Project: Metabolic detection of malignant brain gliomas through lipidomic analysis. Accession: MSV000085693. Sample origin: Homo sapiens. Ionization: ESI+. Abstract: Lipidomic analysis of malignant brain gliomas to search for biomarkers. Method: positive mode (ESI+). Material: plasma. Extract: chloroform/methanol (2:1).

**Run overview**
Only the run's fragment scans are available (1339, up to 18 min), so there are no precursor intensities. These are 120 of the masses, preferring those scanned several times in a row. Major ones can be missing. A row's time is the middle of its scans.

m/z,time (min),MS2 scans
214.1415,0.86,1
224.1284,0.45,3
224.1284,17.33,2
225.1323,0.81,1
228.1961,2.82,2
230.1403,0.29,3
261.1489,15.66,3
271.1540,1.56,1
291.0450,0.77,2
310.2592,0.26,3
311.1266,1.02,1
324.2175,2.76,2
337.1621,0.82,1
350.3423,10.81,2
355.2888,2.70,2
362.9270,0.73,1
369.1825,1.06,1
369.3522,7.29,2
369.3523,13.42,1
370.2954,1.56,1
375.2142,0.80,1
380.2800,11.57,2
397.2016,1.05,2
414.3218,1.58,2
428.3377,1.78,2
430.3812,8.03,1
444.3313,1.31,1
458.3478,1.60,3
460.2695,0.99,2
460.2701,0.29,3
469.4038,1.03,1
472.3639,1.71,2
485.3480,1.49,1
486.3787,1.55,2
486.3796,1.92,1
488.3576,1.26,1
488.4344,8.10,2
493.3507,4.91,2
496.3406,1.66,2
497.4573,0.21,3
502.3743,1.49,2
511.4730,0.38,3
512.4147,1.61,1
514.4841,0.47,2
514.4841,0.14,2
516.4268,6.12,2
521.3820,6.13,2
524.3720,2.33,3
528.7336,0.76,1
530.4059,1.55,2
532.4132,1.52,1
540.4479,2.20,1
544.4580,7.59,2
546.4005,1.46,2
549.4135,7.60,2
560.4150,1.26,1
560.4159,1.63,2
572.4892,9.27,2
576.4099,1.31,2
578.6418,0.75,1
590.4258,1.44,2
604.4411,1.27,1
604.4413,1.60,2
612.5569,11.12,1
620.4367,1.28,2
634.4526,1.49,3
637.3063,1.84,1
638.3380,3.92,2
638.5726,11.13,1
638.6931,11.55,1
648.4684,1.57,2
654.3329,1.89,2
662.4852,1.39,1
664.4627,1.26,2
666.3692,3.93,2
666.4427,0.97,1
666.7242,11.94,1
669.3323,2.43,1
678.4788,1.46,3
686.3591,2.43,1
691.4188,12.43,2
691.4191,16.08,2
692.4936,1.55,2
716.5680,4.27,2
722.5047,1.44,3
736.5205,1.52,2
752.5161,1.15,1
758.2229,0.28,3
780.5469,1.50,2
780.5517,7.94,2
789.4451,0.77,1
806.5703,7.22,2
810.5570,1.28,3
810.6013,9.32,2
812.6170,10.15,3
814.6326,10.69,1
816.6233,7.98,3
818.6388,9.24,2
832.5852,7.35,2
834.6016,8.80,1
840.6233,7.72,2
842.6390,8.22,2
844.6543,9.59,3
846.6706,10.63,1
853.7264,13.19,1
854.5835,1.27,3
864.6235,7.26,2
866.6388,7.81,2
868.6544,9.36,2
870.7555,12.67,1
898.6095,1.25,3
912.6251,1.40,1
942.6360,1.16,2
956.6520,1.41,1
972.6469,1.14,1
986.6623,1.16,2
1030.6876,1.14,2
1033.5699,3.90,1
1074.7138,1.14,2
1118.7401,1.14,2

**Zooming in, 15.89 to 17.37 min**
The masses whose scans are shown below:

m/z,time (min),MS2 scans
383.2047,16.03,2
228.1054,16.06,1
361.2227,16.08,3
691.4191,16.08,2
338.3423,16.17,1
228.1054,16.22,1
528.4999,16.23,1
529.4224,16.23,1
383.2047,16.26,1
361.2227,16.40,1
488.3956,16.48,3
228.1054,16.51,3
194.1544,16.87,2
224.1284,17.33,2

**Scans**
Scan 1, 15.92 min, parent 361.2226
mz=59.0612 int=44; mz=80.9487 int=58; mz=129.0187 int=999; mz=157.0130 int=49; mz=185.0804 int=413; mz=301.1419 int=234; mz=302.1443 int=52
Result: Tentatively Tributyl citrate, CCCCOC(=O)CC(O)(CC(=O)OCCCC)C(=O)OCCCC (C18H32O7, [M+H]+). This ion alone may not settle the call.
Fragment ions:
m/z 129.0187 C5H5O4+
m/z 157.0130 C6H5O5+

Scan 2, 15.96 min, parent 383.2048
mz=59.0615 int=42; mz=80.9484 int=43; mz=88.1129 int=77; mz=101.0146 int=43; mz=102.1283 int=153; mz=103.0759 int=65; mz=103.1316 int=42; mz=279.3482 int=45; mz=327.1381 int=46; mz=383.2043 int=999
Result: Tentative composition C18H32NaO7+. This scan alone may not settle the call.

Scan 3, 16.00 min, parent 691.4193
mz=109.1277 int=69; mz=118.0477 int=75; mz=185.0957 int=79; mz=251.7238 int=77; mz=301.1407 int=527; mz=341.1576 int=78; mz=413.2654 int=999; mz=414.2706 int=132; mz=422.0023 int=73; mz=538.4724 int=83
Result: Tentative composition C40H60NaO8+. This scan alone may not settle the call.

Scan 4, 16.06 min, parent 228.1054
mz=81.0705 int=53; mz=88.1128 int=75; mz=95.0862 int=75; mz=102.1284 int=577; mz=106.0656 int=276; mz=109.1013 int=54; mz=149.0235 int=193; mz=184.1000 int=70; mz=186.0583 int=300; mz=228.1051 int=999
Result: Precursor loses C3H6 to 186.0583. Small ions: 109.1013 C8H13+, 106.0656 C7H8N+, 102.1284 C6H16N+, 95.0862 C7H11+, 88.1128 C5H14N+, 81.0705 C6H9+.

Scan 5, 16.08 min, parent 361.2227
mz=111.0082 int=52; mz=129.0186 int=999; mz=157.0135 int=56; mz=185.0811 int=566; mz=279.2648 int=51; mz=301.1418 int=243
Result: [M+H]+ of C18H32O7, probably Tributyl citrate, CCCCOC(=O)CC(O)(CC(=O)OCCCC)C(=O)OCCCC. Class: Carboxylic acids and derivatives.
Fragment ions:
m/z 111.0082 C5H3O3+
m/z 129.0186 C5H5O4+
m/z 157.0135 C6H5O5+
m/z 185.0811 C9H13O4+
Structure candidates for C18H32O7 [M+H]+, most likely first:
Tributyl citrate, CCCCOC(=O)CC(O)(CC(=O)OCCCC)C(=O)OCCCC: 0.87
tris(2-methylpropyl) 2-hydroxypropane-1,2,3-tricarboxylate, CC(C)COC(=O)CC(O)(CC(=O)OCC(C)C)C(=O)OCC(C)C: 0.04
none of these: 0.09

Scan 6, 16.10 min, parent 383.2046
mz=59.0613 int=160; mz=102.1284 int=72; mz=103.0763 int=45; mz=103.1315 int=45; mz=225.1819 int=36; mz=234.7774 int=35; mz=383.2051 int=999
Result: Tentative composition C18H32NaO7+. This scan alone may not settle the call.

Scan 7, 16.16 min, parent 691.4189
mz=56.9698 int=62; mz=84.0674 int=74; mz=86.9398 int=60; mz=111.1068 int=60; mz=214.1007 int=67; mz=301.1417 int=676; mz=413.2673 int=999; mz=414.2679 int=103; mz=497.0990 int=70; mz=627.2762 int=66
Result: Tentative composition C40H60NaO8+.
Fragment ions:
m/z 301.1417 C16H22NaO4+
m/z 413.2673 C24H38NaO4+

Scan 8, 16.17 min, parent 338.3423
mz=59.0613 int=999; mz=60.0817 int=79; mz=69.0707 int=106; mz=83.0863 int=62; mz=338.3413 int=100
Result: Tentative composition C22H44NO+. This spectrum alone may not be enough to confirm it. Some main peaks are unassigned, so the spectrum may be mixed.

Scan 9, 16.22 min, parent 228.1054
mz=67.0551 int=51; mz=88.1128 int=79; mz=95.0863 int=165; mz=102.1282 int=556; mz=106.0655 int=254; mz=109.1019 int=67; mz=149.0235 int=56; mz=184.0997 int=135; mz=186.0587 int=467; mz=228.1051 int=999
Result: Precursor loses C3H6 to 186.0587. Ranked ion formulas (unconfirmed): C11H18NO2S+, score 0.90. Top candidate: [M+H]+ of C11H17NO2S. Under C11H18NO2S+: fragments: 186.0587 C8H12NO2S+, 109.1019 C8H13+, 106.0655 C7H8N+, 95.0863 C7H11+, 88.1128 C5H14N+, 67.0551 C5H7+.

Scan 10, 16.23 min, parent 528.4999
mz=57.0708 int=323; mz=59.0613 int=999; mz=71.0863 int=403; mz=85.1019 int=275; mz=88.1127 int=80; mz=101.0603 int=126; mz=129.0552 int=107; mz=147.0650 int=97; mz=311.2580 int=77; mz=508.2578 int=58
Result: Likely formula C32H62O4 ([M+NH4]+, ion C32H66NO4+). Class: Fatty Acyls.
Fragment ions:
m/z 57.0708 C4H9+
m/z 71.0863 C5H11+
m/z 85.1019 C6H13+
m/z 101.0603 C5H9O2+
m/z 129.0552 C6H9O3+
m/z 147.0650 C6H11O4+
Structure candidates for C32H62O4 [M+NH4]+, most likely first:
bis(11-methyldodecyl) hexanedioate, CC(C)CCCCCCCCCCOC(=O)CCCCC(=O)OCCCCCCCCCCC(C)C: 0.16
ditridecyl hexanedioate, CCCCCCCCCCCCCOC(=O)CCCCC(=O)OCCCCCCCCCCCCC: 0.12
none of these: 0.72

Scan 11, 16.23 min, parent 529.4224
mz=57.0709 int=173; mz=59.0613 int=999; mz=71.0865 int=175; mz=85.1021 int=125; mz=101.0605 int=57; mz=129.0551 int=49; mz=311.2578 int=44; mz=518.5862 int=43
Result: Tentative composition C29H57N2O6+. This ion alone may not settle the call.
Fragment ions:
m/z 57.0709 C4H9+
m/z 59.0613 C2H7N2+
m/z 71.0865 C5H11+
m/z 85.1021 C6H13+
m/z 101.0605 C5H9O2+
m/z 129.0551 C6H9O3+

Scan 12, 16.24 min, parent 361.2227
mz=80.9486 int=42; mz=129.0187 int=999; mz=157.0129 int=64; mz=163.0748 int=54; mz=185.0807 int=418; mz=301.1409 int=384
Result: [M+H]+ of C18H32O7, probably Tributyl citrate, CCCCOC(=O)CC(O)(CC(=O)OCCCC)C(=O)OCCCC.
Fragment ions:
m/z 129.0187 C5H5O4+
m/z 157.0129 C6H5O5+
m/z 185.0807 C9H13O4+
Structure candidates for C18H32O7 [M+H]+, most likely first:
Tributyl citrate, CCCCOC(=O)CC(O)(CC(=O)OCCCC)C(=O)OCCCC: 0.87
tris(2-methylpropyl) 2-hydroxypropane-1,2,3-tricarboxylate, CC(C)COC(=O)CC(O)(CC(=O)OCC(C)C)C(=O)OCC(C)C: 0.04
none of these: 0.09

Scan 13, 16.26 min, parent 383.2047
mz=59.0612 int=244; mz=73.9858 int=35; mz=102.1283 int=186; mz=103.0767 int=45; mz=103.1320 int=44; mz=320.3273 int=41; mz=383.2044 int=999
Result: Tentative composition C18H32NaO7+. This scan alone may not settle the call.

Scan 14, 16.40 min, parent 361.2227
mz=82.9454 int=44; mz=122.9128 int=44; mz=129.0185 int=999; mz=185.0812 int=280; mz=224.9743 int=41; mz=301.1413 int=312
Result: [M+H]+ of C18H32O7, probably Tributyl citrate, CCCCOC(=O)CC(O)(CC(=O)OCCCC)C(=O)OCCCC. Class: Carboxylic acids and derivatives.
Fragment ions:
m/z 129.0185 C5H5O4+
m/z 185.0812 C9H13O4+
Structure candidates for C18H32O7 [M+H]+, most likely first:
Tributyl citrate, CCCCOC(=O)CC(O)(CC(=O)OCCCC)C(=O)OCCCC: 0.86
tris(2-methylpropyl) 2-hydroxypropane-1,2,3-tricarboxylate, CC(C)COC(=O)CC(O)(CC(=O)OCC(C)C)C(=O)OCC(C)C: 0.04
none of these: 0.10

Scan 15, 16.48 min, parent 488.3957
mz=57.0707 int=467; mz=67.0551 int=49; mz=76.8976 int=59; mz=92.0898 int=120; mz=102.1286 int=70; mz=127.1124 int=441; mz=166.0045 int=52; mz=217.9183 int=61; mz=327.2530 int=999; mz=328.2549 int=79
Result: Tentative composition C27H54NO6+.

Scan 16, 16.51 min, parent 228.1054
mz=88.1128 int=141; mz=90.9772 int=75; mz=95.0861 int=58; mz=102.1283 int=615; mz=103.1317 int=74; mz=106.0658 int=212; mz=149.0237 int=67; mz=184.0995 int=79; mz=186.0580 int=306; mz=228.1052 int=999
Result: Precursor loses C3H6 to 186.0580. Small ions: 106.0658 C7H8N+, 102.1283 C6H16N+, 95.0861 C7H11+, 88.1128 C5H14N+.

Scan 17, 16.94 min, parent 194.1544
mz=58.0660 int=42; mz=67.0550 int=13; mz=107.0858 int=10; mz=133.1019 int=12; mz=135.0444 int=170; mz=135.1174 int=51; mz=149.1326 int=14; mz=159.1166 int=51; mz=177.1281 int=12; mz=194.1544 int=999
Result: Likely formula C12H19NO ([M+H]+, ion C12H20NO+).

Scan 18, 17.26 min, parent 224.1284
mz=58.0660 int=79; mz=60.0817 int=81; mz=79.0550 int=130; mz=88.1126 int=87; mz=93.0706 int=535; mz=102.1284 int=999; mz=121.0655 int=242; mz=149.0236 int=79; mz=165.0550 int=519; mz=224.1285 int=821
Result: Composition C12H18NO3+; not identified further.
Fragment ions:
m/z 58.0660 C3H8N+
m/z 60.0817 C3H10N+
m/z 79.0550 C6H7+
m/z 88.1126 C5H14N+
m/z 93.0706 C7H9+
m/z 121.0655 C8H9O+
m/z 165.0550 C9H9O3+ (C3H9N lost)
m/z 224.1285 precursor

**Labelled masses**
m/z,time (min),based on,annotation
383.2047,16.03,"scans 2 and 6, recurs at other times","tentatively C18H32NaO7+ (perhaps background, or a peak's tail)"
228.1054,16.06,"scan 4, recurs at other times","unlabelled (perhaps background, or a peak's tail)"
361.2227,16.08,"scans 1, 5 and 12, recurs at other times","likely Tributyl citrate, C18H32O7 [M+H]+, usually a lab contaminant (perhaps background, or a peak's tail)"
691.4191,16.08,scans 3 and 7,tentatively C40H60NaO8+
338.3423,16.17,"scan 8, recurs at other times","tentatively C22H44NO+ (the spectrum may be mixed) (perhaps background, or a peak's tail)"
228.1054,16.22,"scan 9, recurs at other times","unlabelled (perhaps background, or a peak's tail)"
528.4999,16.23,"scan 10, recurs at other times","probably C32H62O4 [M+NH4]+ (perhaps background, or a peak's tail)"
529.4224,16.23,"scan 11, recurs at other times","tentatively C29H57N2O6+ (perhaps background, or a peak's tail)"
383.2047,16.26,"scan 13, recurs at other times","tentatively C18H32NaO7+ (perhaps background, or a peak's tail)"
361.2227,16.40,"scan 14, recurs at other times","likely Tributyl citrate, C18H32O7 [M+H]+, usually a lab contaminant (perhaps background, or a peak's tail)"
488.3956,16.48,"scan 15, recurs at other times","tentatively C27H54NO6+ (perhaps background, or a peak's tail)"
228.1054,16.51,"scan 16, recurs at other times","unlabelled (perhaps background, or a peak's tail)"
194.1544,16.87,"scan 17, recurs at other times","probably C12H19NO [M+H]+ (perhaps background, or a peak's tail)"
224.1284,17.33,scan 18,C12H18NO3+